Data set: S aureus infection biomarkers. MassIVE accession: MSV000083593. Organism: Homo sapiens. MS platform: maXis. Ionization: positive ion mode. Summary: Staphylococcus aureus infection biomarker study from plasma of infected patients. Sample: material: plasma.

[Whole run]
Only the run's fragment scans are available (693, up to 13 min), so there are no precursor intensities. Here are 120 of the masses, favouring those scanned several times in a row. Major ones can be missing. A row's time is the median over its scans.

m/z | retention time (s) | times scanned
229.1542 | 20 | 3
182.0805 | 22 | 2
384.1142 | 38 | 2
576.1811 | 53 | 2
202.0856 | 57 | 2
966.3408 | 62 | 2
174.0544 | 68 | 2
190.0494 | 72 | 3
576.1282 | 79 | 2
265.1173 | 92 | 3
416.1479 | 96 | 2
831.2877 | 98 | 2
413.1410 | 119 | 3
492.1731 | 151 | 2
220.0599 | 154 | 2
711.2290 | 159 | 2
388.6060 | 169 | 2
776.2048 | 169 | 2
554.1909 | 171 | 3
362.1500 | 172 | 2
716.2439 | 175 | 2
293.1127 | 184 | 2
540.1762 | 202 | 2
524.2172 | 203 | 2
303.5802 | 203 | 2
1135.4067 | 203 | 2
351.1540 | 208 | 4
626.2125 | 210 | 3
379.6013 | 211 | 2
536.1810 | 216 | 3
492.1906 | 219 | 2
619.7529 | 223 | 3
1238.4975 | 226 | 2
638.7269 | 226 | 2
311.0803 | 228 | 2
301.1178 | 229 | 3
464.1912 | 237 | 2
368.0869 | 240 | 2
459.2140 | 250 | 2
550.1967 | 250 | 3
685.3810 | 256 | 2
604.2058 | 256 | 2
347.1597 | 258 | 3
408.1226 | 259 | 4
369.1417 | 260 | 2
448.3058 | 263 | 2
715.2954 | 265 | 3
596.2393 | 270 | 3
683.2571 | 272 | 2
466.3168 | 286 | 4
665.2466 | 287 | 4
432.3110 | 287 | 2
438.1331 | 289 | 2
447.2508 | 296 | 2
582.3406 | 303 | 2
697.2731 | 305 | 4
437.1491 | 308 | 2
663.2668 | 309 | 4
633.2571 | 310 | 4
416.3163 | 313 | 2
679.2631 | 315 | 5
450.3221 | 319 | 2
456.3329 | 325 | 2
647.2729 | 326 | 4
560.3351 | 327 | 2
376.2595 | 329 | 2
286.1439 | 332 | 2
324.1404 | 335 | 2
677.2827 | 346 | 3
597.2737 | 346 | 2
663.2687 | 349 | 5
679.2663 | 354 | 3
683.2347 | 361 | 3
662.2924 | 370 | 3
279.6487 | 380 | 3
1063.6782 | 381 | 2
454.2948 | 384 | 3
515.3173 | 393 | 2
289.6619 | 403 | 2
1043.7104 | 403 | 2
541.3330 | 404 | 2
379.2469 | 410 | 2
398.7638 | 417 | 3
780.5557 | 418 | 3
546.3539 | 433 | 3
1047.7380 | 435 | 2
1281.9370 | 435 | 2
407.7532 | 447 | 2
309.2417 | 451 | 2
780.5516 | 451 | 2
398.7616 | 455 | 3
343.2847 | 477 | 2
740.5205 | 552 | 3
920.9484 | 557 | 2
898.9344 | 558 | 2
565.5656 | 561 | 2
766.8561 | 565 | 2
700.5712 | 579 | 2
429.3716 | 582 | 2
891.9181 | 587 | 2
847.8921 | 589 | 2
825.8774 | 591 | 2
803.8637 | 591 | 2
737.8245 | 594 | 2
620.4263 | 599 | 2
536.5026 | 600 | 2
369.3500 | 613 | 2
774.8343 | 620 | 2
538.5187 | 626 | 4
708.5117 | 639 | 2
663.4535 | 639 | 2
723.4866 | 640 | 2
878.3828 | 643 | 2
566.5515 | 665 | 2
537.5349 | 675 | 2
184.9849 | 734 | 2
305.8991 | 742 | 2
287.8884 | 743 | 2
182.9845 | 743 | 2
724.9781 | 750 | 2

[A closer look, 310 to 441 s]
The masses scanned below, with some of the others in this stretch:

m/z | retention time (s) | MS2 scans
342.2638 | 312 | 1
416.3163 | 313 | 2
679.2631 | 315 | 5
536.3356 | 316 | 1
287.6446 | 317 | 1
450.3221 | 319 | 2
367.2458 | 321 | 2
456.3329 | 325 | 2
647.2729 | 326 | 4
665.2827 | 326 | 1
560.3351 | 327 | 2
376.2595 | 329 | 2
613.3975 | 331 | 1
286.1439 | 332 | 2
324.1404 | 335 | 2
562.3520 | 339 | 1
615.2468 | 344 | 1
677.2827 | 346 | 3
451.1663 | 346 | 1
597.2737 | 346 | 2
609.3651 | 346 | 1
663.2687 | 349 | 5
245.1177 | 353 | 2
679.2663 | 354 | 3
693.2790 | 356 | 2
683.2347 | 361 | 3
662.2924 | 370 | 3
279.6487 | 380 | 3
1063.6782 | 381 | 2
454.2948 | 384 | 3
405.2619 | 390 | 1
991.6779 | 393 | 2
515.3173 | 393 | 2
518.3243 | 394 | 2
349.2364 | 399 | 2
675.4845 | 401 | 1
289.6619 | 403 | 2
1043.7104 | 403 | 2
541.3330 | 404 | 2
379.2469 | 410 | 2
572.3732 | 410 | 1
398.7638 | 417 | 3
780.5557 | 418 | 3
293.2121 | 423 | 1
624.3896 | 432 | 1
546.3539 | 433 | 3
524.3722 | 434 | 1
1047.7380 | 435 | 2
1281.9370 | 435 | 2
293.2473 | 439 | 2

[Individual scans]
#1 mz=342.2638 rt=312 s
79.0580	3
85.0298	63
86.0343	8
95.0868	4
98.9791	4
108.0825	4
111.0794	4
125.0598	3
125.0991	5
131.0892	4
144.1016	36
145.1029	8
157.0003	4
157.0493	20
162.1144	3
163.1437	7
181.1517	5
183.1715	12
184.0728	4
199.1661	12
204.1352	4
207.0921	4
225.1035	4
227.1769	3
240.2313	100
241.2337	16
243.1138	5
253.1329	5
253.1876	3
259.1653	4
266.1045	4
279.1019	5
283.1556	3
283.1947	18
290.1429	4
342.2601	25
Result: Best ion formula, uncertain: C19H36NO4+. This scan alone may not settle the call. Estimated probability 0.68.
Fragment ions: 85.0298 = C4H5O2+; 144.1016 = C7H14NO2+; 157.0493 = C7H9O4+; 240.2313 = C15H30NO+; 342.2601 = C19H36NO4+ precursor

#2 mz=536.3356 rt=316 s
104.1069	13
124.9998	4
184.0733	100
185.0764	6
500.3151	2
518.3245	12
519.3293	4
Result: Tentatively the lipid LPC 18:2;O (C26H50NO8P, [M+H]+). Estimated probability 0.93.
Fragment ions: 104.1069 = C5H14NO+; 124.9998 = C2H6O4P+; 518.3245 = C26H49NO7P+

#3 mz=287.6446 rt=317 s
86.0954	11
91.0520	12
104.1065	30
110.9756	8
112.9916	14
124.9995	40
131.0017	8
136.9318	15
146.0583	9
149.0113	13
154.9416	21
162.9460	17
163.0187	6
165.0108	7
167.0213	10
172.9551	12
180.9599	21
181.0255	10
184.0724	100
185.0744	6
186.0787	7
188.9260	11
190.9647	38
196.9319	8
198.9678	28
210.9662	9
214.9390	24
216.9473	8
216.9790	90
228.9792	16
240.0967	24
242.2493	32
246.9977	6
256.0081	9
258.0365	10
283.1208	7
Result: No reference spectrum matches. No formula scored well. By mass alone: 86.0954 C5H12N+.

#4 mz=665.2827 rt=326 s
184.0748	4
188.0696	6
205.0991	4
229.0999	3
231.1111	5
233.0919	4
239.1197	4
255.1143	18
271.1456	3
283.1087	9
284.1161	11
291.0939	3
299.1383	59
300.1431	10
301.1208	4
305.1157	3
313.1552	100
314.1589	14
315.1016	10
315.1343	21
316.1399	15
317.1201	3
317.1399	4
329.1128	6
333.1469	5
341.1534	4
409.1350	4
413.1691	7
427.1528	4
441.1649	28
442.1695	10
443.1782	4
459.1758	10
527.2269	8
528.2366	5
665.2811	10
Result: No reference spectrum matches. No formula scored well.

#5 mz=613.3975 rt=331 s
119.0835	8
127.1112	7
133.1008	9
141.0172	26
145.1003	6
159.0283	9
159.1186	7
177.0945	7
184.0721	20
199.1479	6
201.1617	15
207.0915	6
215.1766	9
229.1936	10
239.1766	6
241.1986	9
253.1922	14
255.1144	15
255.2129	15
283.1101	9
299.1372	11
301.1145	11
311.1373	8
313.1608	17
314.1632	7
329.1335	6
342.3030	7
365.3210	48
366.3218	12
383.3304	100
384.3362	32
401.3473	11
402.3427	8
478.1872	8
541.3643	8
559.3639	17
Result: Best ion formula, uncertain: C33H57O10+. Estimated probability 0.64.
Fragment ions: 119.0835 = C9H11+; 127.1112 = C8H15O+; 133.1008 = C10H13+; 141.0172 = C6H5O4+; 145.1003 = C11H13+; 159.0283 = C6H7O5+; 199.1479 = C15H19+; 201.1617 = C15H21+; 215.1766 = C16H23+; 229.1936 = C17H25+; 239.1766 = C18H23+; 253.1922 = C19H25+; 255.1144 = C20H15+; 255.2129 = C19H27+; 283.1101 = C21H15O+; 301.1145 = C10H21O10+; 383.3304 = C27H43O+; 559.3639 = C33H51O7+
Possible structures for C33H56O10 [M+H]+ (probability): cholestane-3,7,12,25-tetrol-3-glucuronide, CC(CCCC(C)(C)O)C1CCC2C3C(O)CC4CC(OC5OC(C(=O)O)C(O)C(O)C5O)CCC4(C)C3CC(O)C12C: 0.39; not listed: 0.61

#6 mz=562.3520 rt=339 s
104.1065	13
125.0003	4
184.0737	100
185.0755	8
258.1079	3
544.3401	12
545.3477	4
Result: Likely the lipid PC 20:2 (C28H52NO8P, [M+H]+). Estimated probability 0.80.
Fragment ions: 104.1065 = C5H14NO+; 544.3401 = C28H51NO7P+

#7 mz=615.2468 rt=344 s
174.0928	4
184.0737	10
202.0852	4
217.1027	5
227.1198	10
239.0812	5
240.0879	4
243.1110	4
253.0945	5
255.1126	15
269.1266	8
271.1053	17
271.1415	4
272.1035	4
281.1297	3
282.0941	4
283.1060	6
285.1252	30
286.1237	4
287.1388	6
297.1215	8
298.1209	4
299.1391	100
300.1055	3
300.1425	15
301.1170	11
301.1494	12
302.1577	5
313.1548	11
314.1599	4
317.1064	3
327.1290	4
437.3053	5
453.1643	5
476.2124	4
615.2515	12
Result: Best ion formula, uncertain: C33H35N4O8+. Estimated probability 0.52.
Fragment ions: 217.1027 = C17H13+; 227.1198 = C14H15N2O+; 239.0812 = C14H11N2O2+; 240.0879 = C11H14NO5+; 255.1126 = C15H15N2O2+; 287.1388 = C16H19N2O3+; 301.1494 = C12H21N4O5+; 476.2124 = C27H30N3O5+

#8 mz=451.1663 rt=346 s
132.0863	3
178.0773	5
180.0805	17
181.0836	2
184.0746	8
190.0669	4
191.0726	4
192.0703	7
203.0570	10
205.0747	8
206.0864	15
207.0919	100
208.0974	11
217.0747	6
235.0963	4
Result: Best ion formula, uncertain: C23H24ClN6O2+. Estimated probability 0.87.
Fragment ions: 180.0805 = C13H10N+

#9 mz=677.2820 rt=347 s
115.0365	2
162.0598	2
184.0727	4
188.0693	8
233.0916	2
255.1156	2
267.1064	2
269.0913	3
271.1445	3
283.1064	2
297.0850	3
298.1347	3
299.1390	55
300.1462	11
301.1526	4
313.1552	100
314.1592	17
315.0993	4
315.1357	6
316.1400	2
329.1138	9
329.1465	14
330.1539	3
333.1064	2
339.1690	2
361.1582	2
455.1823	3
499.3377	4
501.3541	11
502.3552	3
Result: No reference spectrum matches. No formula scored well.

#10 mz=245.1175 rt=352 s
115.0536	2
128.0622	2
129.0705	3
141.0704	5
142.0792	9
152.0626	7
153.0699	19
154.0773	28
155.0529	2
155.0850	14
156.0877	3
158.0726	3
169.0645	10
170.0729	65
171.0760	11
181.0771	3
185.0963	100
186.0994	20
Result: Likely methyl (2S)-2-(6-methoxynaphthalen-2-yl)propanoate, COC(=O)C(C)c1ccc2cc(OC)ccc2c1 (C15H16O3, [M+H]+). Estimated probability 0.73. Class: Naphthalenes.
Fragment ions: 141.0704 = C11H9+; 153.0699 = C12H9+; 155.0850 = C12H11+; 169.0645 = C12H9O+; 185.0963 = C13H13O+ (*C(C)c1ccc2cc(OC)ccc2c1)
Possible structures for C15H16O3 [M+H]+ (probability): methyl (2S)-2-(6-methoxynaphthalen-2-yl)propanoate, COC(=O)C(C)c1ccc2cc(OC)ccc2c1: 0.73; not listed: 0.27

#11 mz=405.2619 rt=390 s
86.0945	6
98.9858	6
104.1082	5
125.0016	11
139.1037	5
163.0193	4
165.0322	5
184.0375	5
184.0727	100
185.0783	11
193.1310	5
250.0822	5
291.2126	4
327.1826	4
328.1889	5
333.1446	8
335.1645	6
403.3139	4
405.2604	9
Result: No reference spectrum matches. No formula scored well. By mass alone: 104.1082 C5H14NO+, 86.0945 C5H12N+.

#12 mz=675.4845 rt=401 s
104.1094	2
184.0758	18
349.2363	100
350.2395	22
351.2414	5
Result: Best ion formula, uncertain: C38H68NaO8+. Estimated probability 0.64.

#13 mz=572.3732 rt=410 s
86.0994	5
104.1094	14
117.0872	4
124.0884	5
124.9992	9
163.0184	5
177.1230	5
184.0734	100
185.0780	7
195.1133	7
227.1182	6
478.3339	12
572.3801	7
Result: Tentatively the lipid LPC 22:4 (C30H54NO7P, [M+H]+). Estimated probability 0.51.
Fragment ions: 124.9992 = C2H6O4P+; 195.1133 = C8H20O3P+

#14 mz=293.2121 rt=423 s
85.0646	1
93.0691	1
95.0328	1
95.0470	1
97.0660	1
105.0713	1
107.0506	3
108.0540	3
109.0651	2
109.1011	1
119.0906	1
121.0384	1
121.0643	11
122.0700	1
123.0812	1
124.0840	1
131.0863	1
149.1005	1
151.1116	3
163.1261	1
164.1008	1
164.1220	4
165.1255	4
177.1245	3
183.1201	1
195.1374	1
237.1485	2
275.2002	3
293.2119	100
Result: Best ion formula, uncertain: C18H29O3+. Estimated probability 0.77.
Fragment ions: 85.0646 = C5H9O+; 93.0691 = C7H9+; 97.0660 = C6H9O+; 105.0713 = C8H9+; 107.0506 = C7H7O+; 109.0651 = C7H9O+; 109.1011 = C8H13+; 121.0643 = C8H9O+; 123.0812 = C8H11O+; 131.0863 = C10H11+; 151.1116 = C10H15O+; 165.1255 = C11H17O+; 195.1374 = C12H19O2+; 237.1485 = C14H21O3+; 275.2002 = C18H27O2+; 293.2119 = C18H29O3+ precursor

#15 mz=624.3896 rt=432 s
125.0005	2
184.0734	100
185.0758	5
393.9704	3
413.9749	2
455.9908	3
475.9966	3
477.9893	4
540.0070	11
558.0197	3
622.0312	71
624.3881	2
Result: Tentatively the lipid PC 22:1;O2 (C30H58NO10P, [M+H]+). Estimated probability 0.71.

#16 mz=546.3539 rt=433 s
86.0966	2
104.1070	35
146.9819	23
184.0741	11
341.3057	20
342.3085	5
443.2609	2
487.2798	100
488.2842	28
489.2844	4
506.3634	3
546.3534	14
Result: [M+Na]+ of LPC 18:0, C26H54NO7P; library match, given at the level the spectrum supports. Belongs to lysophosphatidylcholine.
Fragment ions: 86.0966 = C5H12N+; 104.1070 = C5H14NO+; 146.9819 = C2H5NaO4P+; 341.3057 = C21H41O3+; 487.2798 = C23H45NaO7P+; 546.3534 = C26H54NNaO7P+ precursor

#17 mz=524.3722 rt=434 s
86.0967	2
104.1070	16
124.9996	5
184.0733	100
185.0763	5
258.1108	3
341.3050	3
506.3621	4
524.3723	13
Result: Elutes with scan 16, and together they fit one molecule, C26H54NO7P, as [M+Na]+ there and [M+H]+ here. Level 3: LPC 18:0 | C26H54NO7P | [M+H]+.
Fragment ions: 104.1070 = C5H14NO+; 124.9996 = C2H6O4P+; 524.3723 = C26H55NO7P+ precursor

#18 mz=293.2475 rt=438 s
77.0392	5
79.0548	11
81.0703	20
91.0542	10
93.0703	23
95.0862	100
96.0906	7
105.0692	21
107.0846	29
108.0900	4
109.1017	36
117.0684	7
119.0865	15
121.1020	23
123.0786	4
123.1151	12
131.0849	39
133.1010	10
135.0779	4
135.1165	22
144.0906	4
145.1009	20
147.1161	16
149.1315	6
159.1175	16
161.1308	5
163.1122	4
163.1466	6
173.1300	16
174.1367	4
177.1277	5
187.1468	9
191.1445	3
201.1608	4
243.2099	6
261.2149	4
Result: Likely formula C19H32O2 ([M+H]+, ion C19H33O2+). Estimated probability 0.82. Class: Fatty Acyls.
Fragment ions: 77.0392 = C6H5+; 79.0548 = C6H7+; 81.0703 = C6H9+; 91.0542 = C7H7+; 93.0703 = C7H9+; 95.0862 = C7H11+; 105.0692 = C8H9+; 107.0846 = C8H11+; 109.1017 = C8H13+; 117.0684 = C9H9+; 119.0865 = C9H11+; 121.1020 = C9H13+; 123.1151 = C9H15+; 131.0849 = C10H11+; 133.1010 = C10H13+; 135.1165 = C10H15+; 145.1009 = C11H13+; 147.1161 = C11H15+; 149.1315 = C11H17+; 159.1175 = C12H15+; 161.1308 = C12H17+; 163.1122 = C11H15O+; 163.1466 = C12H19+; 177.1277 = C12H17O+; 243.2099 = C18H27+

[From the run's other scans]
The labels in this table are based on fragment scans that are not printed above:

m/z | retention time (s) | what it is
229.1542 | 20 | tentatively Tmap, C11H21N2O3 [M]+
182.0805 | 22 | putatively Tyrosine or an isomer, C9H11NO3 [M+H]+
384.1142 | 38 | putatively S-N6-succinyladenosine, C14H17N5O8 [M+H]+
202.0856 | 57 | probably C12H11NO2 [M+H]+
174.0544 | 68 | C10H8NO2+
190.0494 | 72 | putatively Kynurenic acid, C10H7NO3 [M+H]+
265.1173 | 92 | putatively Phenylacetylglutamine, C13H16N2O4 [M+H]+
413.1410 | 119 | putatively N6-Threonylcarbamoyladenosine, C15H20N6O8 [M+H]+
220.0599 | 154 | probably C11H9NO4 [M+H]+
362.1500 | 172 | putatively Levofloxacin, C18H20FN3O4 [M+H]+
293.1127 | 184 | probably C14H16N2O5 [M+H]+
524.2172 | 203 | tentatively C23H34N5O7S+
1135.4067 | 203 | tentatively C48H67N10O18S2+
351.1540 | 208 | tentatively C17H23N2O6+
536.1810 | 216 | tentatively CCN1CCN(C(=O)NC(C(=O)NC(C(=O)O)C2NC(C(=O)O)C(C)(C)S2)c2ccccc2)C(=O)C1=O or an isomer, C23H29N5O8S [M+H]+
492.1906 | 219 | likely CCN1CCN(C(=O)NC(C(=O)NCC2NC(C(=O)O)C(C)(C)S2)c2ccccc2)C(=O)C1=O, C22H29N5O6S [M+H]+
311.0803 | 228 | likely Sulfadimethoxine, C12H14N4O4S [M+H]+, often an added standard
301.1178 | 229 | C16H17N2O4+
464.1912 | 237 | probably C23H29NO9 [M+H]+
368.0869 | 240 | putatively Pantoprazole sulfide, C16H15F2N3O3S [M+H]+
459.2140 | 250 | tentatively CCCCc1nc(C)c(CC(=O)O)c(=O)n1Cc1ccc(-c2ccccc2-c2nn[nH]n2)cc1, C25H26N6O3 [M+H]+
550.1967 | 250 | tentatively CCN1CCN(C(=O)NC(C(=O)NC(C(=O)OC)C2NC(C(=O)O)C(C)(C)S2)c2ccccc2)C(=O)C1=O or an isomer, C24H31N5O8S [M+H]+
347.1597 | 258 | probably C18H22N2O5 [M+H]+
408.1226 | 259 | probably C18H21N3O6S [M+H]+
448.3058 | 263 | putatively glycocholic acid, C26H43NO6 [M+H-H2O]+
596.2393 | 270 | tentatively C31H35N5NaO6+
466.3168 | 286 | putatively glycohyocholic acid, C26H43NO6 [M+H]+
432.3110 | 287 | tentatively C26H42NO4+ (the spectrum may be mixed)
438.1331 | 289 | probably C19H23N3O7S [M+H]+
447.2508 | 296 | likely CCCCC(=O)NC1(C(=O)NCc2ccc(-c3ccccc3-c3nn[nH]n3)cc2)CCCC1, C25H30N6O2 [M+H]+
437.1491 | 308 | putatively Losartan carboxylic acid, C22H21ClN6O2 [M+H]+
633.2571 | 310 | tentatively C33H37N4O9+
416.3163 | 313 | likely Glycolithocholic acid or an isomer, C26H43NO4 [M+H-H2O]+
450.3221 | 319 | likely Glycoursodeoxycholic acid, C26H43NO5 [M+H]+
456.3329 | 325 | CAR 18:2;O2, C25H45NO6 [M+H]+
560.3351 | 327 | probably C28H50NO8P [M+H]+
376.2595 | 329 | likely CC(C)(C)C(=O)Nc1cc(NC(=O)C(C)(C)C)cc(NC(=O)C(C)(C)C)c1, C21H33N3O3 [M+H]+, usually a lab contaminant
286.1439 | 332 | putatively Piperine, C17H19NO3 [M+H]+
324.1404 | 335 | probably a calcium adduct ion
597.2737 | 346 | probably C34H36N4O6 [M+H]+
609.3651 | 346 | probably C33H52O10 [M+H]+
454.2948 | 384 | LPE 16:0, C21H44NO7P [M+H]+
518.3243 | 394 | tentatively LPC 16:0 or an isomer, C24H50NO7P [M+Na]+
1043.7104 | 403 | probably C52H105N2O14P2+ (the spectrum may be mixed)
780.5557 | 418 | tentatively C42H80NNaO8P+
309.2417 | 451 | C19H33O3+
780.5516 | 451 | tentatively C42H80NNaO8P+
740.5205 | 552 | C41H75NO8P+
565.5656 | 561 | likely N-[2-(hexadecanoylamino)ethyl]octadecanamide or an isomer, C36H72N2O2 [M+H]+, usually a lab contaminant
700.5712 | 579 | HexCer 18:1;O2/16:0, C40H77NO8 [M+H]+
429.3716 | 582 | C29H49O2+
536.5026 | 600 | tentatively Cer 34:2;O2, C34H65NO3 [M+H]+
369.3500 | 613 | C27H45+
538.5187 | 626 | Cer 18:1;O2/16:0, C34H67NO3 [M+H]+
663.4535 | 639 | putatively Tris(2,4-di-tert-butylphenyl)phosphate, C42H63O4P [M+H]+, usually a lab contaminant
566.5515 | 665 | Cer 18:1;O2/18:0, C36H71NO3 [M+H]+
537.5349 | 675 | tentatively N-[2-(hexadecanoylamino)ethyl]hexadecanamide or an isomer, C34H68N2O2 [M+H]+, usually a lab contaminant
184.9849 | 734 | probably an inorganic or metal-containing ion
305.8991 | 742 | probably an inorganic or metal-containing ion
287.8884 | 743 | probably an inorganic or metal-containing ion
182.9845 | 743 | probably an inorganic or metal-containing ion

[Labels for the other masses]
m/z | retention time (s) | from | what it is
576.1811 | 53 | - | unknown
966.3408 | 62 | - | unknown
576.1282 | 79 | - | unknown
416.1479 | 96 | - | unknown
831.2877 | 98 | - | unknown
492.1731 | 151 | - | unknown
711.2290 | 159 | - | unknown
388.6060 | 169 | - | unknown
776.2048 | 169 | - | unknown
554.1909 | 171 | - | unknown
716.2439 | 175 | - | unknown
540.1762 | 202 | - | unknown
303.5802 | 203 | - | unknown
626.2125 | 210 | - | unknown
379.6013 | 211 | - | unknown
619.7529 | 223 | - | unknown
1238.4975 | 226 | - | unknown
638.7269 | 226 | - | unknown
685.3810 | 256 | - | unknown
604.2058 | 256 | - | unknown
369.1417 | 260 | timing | probably [M+Na]+ of the molecule that gives 347.1597 (C18H22N2O5)
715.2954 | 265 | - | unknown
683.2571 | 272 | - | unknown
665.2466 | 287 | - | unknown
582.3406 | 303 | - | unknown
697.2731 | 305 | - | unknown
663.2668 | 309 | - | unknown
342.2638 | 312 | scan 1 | tentatively C19H36NO4+
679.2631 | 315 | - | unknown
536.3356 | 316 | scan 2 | tentatively LPC 18:2;O, C26H50NO8P [M+H]+
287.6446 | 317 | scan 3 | unknown
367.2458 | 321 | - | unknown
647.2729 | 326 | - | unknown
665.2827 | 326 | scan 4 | unknown
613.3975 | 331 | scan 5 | tentatively C33H57O10+
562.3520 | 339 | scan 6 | likely PC 20:2, C28H52NO8P [M+H]+
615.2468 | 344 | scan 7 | tentatively C33H35N4O8+
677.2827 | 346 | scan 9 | unknown
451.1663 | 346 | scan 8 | tentatively C23H24ClN6O2+
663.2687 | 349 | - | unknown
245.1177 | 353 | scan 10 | likely methyl (2S)-2-(6-methoxynaphthalen-2-yl)propanoate, C15H16O3 [M+H]+
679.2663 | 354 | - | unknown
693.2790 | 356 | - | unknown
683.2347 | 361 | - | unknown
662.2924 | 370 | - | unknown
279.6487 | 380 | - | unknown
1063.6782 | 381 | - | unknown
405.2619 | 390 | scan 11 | unknown
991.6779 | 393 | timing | probably [2M+H]+ of the molecule that gives 518.3243 (tentatively LPC 16:0 or an isomer)
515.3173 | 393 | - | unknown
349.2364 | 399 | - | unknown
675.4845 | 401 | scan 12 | tentatively C38H68NaO8+
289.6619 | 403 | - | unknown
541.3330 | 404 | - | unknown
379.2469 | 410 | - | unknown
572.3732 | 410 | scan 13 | tentatively LPC 22:4, C30H54NO7P [M+H]+
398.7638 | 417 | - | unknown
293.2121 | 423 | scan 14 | tentatively C18H29O3+
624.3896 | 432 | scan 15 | tentatively PC 22:1;O2, C30H58NO10P [M+H]+
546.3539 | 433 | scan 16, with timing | probably [M+Na]+ of the molecule that gives 524.3722 (LPC 18:0)
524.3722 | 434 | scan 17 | LPC 18:0, C26H54NO7P [M+H]+
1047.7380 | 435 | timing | probably [2M+H]+ of the molecule that gives 524.3722 (LPC 18:0)
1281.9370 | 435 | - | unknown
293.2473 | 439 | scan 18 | probably C19H32O2 [M+H]+
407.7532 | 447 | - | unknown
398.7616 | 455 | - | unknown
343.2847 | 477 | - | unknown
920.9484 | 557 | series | probably an ethoxylated polymer, one of a series with steps of C2H4O
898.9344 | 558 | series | probably an ethoxylated polymer, one of a series with steps of C2H4O
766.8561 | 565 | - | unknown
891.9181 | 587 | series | probably an ethoxylated polymer, one of a series with steps of C2H4O
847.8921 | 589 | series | probably an ethoxylated polymer, one of a series with steps of C2H4O
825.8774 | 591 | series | probably an ethoxylated polymer, one of a series with steps of C2H4O
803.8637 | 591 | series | probably an ethoxylated polymer, one of a series with steps of C2H4O
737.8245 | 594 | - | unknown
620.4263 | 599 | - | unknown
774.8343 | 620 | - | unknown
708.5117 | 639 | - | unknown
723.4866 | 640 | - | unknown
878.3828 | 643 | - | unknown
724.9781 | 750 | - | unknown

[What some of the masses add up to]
- At 258 s, 2 masses probably come from one molecule, C18H22N2O5: 347.1597 [M+H]+ and 369.1417 [M+Na]+.
- At 394 s, 2 masses probably come from one molecule, tentatively LPC 16:0 or an isomer (C24H50NO7P): 518.3243 [M+Na]+ and 991.6779 [2M+H]+.
- At 434 s, 3 masses probably come from one molecule, LPC 18:0 (C26H54NO7P): 524.3722 [M+H]+, 546.3539 [M+Na]+ and 1047.7380 [2M+H]+.